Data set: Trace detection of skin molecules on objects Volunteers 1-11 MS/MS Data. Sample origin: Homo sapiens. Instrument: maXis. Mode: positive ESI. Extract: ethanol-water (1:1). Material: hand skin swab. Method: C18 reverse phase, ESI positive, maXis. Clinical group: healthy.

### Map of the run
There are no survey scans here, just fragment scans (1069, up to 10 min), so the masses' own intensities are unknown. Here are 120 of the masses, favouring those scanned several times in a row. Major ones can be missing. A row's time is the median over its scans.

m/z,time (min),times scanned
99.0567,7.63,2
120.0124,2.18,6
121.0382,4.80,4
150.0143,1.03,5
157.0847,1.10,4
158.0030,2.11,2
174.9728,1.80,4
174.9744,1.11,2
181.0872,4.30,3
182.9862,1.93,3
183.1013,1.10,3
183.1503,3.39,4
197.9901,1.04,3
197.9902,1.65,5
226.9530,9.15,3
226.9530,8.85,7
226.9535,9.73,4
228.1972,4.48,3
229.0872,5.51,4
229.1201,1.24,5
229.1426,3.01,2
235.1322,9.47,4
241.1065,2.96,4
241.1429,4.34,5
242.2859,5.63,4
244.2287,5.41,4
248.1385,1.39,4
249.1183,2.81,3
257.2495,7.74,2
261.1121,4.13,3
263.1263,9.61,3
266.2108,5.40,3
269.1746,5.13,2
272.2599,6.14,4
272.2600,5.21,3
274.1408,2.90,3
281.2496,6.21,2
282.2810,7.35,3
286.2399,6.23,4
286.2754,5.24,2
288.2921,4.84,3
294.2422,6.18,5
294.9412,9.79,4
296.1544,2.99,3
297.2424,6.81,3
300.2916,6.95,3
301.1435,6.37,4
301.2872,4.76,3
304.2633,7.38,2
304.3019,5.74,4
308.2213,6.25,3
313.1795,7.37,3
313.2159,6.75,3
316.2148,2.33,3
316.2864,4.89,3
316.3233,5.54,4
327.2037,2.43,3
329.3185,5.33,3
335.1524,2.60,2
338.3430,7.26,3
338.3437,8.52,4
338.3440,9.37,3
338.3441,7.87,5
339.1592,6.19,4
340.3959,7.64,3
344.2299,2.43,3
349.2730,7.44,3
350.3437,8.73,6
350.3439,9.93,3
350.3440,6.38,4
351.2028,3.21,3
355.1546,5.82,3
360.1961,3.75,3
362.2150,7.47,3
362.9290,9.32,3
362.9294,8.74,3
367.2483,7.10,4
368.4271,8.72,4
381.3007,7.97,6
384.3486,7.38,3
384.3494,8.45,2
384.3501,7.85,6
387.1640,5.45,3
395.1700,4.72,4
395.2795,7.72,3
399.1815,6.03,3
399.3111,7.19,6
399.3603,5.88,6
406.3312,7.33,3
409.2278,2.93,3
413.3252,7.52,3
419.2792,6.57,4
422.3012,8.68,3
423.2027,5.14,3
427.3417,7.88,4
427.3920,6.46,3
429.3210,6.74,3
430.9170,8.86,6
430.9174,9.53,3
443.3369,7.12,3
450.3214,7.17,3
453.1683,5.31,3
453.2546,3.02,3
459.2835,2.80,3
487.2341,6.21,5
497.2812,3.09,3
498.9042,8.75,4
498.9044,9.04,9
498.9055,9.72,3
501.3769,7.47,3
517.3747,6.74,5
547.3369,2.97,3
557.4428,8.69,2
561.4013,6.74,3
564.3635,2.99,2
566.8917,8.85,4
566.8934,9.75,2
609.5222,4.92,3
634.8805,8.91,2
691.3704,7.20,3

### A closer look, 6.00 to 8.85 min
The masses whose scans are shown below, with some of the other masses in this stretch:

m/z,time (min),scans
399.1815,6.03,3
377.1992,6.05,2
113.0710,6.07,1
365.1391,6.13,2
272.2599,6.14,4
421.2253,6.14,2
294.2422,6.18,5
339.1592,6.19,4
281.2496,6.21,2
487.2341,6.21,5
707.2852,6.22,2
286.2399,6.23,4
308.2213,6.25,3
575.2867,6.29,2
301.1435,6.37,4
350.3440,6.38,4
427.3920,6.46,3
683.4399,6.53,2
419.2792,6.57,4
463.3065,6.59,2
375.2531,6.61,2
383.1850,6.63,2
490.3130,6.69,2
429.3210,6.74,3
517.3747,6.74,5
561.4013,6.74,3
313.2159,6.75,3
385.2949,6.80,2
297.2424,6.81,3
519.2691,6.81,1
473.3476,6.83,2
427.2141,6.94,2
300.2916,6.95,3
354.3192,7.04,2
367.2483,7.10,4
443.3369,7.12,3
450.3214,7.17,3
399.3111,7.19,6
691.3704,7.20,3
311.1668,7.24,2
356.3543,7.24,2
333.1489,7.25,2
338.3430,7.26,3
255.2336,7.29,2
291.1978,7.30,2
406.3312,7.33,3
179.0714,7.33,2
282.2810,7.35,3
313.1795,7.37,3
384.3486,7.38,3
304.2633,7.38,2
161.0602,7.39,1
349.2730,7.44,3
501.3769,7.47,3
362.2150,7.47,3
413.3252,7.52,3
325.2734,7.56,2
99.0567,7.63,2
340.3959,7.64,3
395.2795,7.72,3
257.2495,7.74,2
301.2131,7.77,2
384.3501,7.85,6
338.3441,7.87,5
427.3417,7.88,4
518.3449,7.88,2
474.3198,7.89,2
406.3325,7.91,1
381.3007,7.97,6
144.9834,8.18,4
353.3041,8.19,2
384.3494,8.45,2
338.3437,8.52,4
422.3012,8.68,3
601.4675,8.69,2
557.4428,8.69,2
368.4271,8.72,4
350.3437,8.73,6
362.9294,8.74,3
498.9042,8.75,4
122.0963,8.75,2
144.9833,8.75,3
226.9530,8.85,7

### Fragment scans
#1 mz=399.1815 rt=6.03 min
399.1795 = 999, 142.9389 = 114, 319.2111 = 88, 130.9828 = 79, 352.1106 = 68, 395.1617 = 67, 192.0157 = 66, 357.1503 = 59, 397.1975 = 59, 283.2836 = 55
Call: Ion formula probably C21H28NaO6+.

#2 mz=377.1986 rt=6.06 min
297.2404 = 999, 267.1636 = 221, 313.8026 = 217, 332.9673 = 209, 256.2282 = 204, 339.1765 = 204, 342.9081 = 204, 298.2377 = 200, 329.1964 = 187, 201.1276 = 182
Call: Ion formula probably C16H34NaO6S+. A better scan would help confirm this.

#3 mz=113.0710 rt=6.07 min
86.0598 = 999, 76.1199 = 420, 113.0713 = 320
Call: Ion C5H9N2O+, likely [M+H]+ of C5H8N2O; structure open. A better scan would help confirm this. (p = 0.72).
Fragment ions:
  m/z 86.0598 C4H8NO+ (loss of HCN)
  m/z 113.0713 C5H9N2O+ precursor

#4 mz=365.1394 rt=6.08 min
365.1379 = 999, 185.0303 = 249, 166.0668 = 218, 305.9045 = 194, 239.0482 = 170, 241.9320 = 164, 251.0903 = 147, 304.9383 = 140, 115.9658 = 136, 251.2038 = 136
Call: Ion formula probably C20H22NaO5+. Another ion of the same compound would help confirm this.

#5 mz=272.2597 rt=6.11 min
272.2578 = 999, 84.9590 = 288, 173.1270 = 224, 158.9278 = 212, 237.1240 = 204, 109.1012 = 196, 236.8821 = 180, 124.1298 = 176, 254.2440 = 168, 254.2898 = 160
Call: Ion formula C16H34NO2+; adduct and structure open. A better scan would help confirm this. Some main peaks are unassigned, so the spectrum may be mixed.

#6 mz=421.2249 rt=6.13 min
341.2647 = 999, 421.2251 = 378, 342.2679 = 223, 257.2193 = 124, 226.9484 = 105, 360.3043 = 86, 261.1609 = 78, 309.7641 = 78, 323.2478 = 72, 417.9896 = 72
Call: Ion formula probably C18H38NaO7S+. A better scan would help confirm this. (p = 0.65).
Fragment ions:
  m/z 341.2647 C18H38NaO4+ (loss of SO3)
  m/z 421.2251 C18H38NaO7S+ precursor
Structure candidates for C18H38O7S [M+Na]+, most likely first:
  2-[2-(2-dodecoxyethoxy)ethoxy]ethyl hydrogen sulfate, CCCCCCCCCCCCOCCOCCOCCOS(=O)(=O)O: 0.33
  none of these: 0.67

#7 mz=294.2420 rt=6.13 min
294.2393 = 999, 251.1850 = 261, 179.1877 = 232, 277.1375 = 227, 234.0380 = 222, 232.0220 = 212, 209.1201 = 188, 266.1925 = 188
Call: Ion formula probably C16H33NNaO2+. Another ion of the same compound would help confirm this.

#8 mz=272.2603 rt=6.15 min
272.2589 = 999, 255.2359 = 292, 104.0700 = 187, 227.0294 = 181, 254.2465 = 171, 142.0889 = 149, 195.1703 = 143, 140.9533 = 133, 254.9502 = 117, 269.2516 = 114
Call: Ion formula C16H34NO2+; adduct and structure open.

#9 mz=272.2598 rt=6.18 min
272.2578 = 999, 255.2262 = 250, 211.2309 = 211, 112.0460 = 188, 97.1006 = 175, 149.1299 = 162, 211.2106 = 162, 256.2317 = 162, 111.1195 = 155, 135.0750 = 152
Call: Ion formula C16H34NO2+; adduct and structure open. Some main peaks are unassigned, so the spectrum may be mixed.

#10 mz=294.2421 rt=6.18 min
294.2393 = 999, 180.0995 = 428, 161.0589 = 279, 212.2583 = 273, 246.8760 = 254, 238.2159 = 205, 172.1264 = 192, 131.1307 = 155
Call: Ion formula C16H33NNaO2+; adduct and structure open. Another ion of the same compound would help confirm this.

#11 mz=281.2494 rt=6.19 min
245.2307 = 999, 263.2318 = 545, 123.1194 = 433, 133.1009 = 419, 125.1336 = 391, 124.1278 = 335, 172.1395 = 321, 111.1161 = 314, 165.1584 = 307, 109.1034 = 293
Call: Ion formula C18H33O2+; adduct and structure open. Some main peaks are unassigned, so the spectrum may be mixed.

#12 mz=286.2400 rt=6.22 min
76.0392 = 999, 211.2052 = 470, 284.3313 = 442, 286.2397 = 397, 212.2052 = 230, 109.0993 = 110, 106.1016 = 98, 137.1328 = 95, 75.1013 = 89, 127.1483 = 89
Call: Tentatively Gly-C14:0, CCCCCCCCCCCCCC(=O)NCC(=O)O or a related isomer (C16H31NO3, [M+H]+). (p = 0.62). Class: Carboxylic acids and derivatives.
Fragment ions:
  m/z 76.0392 C2H6NO2+
  m/z 127.1483 C9H19+
  m/z 137.1328 C10H17+
  m/z 211.2052 C14H27O+ (loss of C2H5NO2)
  m/z 286.2397 C16H32NO3+ precursor

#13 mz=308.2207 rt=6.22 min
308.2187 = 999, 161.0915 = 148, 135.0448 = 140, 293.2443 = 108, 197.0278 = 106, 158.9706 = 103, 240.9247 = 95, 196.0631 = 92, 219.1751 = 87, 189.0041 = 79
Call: Appears at about the same time as scan 12, and the two masses fit one molecule, C16H31NO3, as [M+H]+ there and [M+Na]+ here. So this ion is probably C16H31NNaO3+.

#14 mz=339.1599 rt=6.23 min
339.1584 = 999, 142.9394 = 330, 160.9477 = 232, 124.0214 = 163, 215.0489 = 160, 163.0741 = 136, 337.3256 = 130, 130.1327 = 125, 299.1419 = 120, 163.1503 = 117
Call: By mass alone: 130.1327 C6H16N3+. No confident formula. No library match.

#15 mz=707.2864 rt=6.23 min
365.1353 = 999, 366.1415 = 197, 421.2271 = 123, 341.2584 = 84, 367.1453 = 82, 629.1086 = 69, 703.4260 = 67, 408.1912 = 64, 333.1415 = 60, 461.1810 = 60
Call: Tentatively Di(propylene glycol) dibenzoate, CC(COCC(C)OC(=O)c1ccccc1)OC(=O)c1ccccc1 or a related isomer (C20H22O5, [2M+Na]+). Another ion of the same compound would help confirm this. (p = 0.55).
Fragment ions:
  m/z 365.1353 C20H22NaO5+

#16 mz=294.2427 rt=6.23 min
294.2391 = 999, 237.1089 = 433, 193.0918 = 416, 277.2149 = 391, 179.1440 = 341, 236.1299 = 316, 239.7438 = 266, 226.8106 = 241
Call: Ion formula C16H33NNaO2+; adduct and structure open. Another ion of the same compound would help confirm this. Some main peaks are unassigned, so the spectrum may be mixed.

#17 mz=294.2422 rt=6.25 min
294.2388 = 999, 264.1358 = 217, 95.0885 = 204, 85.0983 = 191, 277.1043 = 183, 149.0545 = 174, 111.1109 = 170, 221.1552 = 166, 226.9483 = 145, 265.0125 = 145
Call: Ion formula probably C16H33NNaO2+. Another ion of the same compound would help confirm this. Some main peaks are unassigned, so the spectrum may be mixed.

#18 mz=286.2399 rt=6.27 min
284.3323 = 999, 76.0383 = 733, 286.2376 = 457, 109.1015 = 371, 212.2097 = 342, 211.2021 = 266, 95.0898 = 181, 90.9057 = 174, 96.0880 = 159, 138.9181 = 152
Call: Ion formula C16H32NO3+; adduct and structure open. Some main peaks are unassigned, so the spectrum may be mixed.

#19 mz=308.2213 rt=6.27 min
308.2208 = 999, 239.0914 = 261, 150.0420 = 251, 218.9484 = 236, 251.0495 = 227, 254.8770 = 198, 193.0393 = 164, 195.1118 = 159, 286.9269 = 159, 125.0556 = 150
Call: Appears at about the same time as scan 12, and together they fit one molecule, C16H31NO3, as [M+H]+ there and [M+Na]+ here. That would make the ion C16H31NNaO3+.

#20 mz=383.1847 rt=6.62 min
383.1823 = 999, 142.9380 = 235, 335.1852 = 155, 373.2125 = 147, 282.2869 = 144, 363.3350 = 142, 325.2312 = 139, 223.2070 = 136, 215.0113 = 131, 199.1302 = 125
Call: Ion formula probably C21H28NaO5+. A better scan would help confirm this. Some main peaks are unassigned, so the spectrum may be mixed.

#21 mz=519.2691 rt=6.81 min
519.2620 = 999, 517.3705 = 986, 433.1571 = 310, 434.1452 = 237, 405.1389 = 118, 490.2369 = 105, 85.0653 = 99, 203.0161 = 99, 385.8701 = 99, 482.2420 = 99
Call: Ion formula probably C34H35N2O3+.

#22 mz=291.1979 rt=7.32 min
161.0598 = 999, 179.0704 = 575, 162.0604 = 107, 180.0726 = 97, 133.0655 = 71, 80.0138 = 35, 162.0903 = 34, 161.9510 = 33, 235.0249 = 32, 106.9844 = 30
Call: Octinoxate, C18H26O3, [M+H]+, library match (level 2). SMILES CCCCC(CC)COC(=O)C=Cc1ccc(OC)cc1 Regioisomers cannot be ruled out by MS2.
Fragment ions:
  m/z 133.0655 C9H9O+
  m/z 161.0598 C10H9O2+
  m/z 179.0704 C10H11O3+

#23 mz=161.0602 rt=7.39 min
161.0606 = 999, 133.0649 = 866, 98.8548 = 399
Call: Tentatively 4-Methoxycinnamic acid, COc1ccc(C=CC(=O)O)cc1 or a related isomer (C10H10O3, [M+H-H2O]+). A better scan would help confirm this. (p = 0.66).
Fragment ions:
  m/z 133.0649 C9H9O+ (loss of CO)
  m/z 161.0606 C10H9O2+ precursor

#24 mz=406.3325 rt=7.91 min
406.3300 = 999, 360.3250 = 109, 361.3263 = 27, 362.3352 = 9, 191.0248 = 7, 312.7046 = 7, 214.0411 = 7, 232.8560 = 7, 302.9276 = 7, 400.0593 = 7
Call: Ion C23H45NNaO3+, likely [M+Na]+ of C23H45NO3; structure open. Another ion of the same compound would help confirm this. (p = 0.92).
Fragment ions:
  m/z 360.3250 C22H43NNaO+ (loss of CH2O2)
  m/z 406.3300 C23H45NNaO3+ precursor

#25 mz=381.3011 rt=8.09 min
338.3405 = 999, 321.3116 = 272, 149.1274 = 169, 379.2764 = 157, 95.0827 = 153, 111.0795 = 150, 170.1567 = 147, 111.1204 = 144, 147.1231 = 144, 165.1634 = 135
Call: By mass alone: 165.1634 C12H21+, 149.1274 C6H17N2O2+, 147.1231 C5H15N4O+. No confident formula. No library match.

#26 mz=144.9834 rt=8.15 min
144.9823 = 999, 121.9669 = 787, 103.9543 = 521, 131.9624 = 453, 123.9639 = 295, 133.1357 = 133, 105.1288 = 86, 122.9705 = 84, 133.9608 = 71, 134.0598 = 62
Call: Reads as inorganic or metal-containing ion. (p = 0.80)

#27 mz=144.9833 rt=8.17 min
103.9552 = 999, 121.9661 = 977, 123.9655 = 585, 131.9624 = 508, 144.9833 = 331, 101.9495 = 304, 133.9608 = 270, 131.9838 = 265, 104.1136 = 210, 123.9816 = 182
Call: Reads as inorganic or metal-containing ion. (p = 0.80)

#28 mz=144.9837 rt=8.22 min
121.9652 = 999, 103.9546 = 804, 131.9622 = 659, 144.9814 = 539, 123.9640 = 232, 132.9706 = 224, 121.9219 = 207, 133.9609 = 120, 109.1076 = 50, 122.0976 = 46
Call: Reads as inorganic or metal-containing ion. (p = 0.80)

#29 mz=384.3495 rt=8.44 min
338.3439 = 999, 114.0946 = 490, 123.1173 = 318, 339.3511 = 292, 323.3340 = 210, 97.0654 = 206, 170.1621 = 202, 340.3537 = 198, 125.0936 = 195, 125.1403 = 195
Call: Ion formula C23H46NO3+; adduct and structure open.

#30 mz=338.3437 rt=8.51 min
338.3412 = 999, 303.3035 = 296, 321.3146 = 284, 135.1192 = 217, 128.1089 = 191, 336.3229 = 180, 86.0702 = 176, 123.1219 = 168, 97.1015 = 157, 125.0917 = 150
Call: Ion formula probably C22H44NO+.

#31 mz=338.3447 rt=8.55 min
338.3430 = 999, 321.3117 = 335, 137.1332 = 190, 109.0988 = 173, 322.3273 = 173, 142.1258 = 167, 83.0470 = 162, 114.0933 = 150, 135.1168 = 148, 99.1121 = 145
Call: Ion formula C22H44NO+; adduct and structure open.

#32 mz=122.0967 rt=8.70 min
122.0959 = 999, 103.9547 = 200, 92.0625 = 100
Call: Ion formula probably C8H12N+. A better scan would help confirm this.

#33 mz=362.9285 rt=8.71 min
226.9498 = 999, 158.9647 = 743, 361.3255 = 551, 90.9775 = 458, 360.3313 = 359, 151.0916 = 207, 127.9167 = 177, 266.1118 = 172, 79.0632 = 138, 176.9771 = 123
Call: Reads as salt cluster ion. (p = 0.80)

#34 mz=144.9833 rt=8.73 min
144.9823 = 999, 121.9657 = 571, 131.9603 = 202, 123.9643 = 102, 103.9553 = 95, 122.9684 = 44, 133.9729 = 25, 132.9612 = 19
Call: Reads as inorganic or metal-containing ion. A better scan would help confirm this. (p = 0.78)

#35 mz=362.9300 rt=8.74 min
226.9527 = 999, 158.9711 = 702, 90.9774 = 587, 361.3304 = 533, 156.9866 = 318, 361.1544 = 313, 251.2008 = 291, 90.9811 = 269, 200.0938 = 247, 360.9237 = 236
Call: Reads as salt cluster ion. A better scan would help confirm this. (p = 0.78)

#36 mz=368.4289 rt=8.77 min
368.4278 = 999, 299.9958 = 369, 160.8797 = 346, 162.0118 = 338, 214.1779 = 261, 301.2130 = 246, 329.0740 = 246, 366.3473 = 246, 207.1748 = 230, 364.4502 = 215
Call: Ion formula probably C25H54N+. Some main peaks are unassigned, so the spectrum may be mixed.

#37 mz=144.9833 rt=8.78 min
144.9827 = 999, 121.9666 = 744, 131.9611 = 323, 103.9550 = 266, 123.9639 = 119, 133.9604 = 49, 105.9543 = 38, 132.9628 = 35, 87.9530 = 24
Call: Reads as inorganic or metal-containing ion. (p = 0.80)

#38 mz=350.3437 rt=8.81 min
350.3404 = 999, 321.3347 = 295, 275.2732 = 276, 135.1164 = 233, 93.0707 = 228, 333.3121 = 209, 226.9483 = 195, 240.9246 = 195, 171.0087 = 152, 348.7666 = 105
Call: By mass alone: 135.1164 C10H15+, 93.0707 C7H9+. No confident formula. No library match.

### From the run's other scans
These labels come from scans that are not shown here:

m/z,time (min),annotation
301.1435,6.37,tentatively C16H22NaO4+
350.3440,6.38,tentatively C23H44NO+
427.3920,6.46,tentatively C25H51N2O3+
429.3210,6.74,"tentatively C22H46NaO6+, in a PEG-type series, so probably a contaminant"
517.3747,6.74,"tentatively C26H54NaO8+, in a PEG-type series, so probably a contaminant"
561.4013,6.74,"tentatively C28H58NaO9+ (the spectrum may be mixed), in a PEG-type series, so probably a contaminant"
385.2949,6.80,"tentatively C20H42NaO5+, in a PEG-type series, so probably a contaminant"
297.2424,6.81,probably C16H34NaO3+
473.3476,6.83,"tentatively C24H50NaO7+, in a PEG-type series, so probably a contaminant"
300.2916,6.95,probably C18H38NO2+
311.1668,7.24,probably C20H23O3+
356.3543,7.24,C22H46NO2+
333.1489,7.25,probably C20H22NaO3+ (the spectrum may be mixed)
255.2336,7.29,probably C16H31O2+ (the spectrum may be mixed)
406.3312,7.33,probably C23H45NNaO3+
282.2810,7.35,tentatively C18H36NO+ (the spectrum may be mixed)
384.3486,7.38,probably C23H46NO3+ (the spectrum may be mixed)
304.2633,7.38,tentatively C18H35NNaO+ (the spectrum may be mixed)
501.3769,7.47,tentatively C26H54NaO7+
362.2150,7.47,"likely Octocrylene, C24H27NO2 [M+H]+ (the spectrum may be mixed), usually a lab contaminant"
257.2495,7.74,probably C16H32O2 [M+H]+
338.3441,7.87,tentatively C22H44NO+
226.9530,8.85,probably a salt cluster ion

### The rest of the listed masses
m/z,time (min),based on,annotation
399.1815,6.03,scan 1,"tentatively C21H28NaO6+, in a PEG-type series, so probably a contaminant"
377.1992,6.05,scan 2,tentatively C16H34NaO6S+
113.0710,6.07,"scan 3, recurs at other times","probably C5H8N2O [M+H]+ (perhaps background, or a peak's tail)"
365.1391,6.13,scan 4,tentatively C20H22NaO5+
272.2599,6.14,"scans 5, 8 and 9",probably C16H34NO2+ (the spectrum may be mixed)
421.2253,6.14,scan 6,tentatively C18H38NaO7S+
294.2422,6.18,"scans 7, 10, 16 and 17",tentatively C16H33NNaO2+
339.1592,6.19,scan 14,unassigned
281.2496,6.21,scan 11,probably C18H33O2+ (the spectrum may be mixed)
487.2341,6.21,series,"probably an ethoxylated polymer, one of a series with steps of C2H4O"
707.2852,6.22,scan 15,"tentatively Di(propylene glycol) dibenzoate or an isomer, C20H22O5 [2M+Na]+, usually a lab contaminant"
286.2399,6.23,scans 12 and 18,"tentatively Gly-C14:0 or an isomer, C16H31NO3 [M+H]+"
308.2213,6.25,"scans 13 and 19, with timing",probably [M+Na]+ of the molecule that gives 286.2399 (tentatively Gly-C14:0 or an isomer)
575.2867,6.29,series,"probably an ethoxylated polymer, one of a series with steps of C2H4O"
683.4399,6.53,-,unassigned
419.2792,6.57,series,"probably an ethoxylated polymer, one of a series with steps of C2H4O"
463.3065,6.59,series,"probably an ethoxylated polymer, one of a series with steps of C2H4O"
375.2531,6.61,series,"probably an ethoxylated polymer, one of a series with steps of C2H4O"
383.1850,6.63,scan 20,tentatively C21H28NaO5+ (the spectrum may be mixed)
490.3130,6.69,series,"probably an ethoxylated polymer, one of a series with steps of C2H4O"
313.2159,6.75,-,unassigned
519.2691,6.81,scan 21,tentatively C34H35N2O3+
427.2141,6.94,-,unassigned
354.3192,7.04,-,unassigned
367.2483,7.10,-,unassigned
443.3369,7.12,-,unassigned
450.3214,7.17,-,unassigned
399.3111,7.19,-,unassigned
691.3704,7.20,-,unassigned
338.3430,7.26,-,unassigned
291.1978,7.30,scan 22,"putatively Octinoxate, C18H26O3 [M+H]+, usually a lab contaminant"
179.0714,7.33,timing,probably [M+H]+ of the molecule that gives 161.0602 (tentatively 4-Methoxycinnamic acid or an isomer)
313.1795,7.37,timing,"probably [M+Na]+ of the molecule that gives 291.1978 (putatively Octinoxate), usually a lab contaminant"
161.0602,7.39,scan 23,"tentatively 4-Methoxycinnamic acid or an isomer, C10H10O3 [M+H-H2O]+"
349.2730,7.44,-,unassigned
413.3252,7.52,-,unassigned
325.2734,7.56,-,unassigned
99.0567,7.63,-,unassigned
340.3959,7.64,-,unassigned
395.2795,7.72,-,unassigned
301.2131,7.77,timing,probably [M+2Na-H]+ of the molecule that gives 257.2495 (C16H32O2)
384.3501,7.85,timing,probably [M+H]+ of the molecule that gives 406.3325 (C23H45NO3)
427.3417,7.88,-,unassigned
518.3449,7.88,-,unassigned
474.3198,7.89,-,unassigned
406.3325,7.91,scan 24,probably C23H45NO3 [M+Na]+
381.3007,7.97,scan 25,unassigned
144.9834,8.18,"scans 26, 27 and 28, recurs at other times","probably an inorganic or metal-containing ion (perhaps background, or a peak's tail)"
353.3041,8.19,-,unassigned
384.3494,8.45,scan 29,probably C23H46NO3+
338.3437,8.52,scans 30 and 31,tentatively C22H44NO+
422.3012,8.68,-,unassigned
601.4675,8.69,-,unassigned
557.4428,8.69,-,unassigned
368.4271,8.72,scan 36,tentatively C25H54N+ (the spectrum may be mixed)
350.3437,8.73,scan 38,unassigned
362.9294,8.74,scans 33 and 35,probably a salt cluster ion
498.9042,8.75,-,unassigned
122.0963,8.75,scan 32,tentatively C8H12N+
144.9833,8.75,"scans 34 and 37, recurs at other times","probably an inorganic or metal-containing ion (perhaps background, or a peak's tail)"

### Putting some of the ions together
- At 6.23 min, 2 masses probably come from one molecule, tentatively Gly-C14:0 or an isomer (C16H31NO3): 286.2399 [M+H]+ and 308.2213 [M+Na]+.
- At 7.30 min, 2 masses probably come from one molecule, putatively Octinoxate (C18H26O3), usually a lab contaminant: 291.1978 [M+H]+ and 313.1795 [M+Na]+.
- At 7.39 min, 2 masses probably come from one molecule, tentatively 4-Methoxycinnamic acid or an isomer (C10H10O3): 161.0602 [M+H-H2O]+ and 179.0714 [M+H]+.
- At 7.74 min, 2 masses probably come from one molecule, C16H32O2: 257.2495 [M+H]+ and 301.2131 [M+2Na-H]+.
- At 7.91 min, 2 masses probably come from one molecule, C23H45NO3: 406.3325 [M+Na]+ and 384.3501 [M+H]+.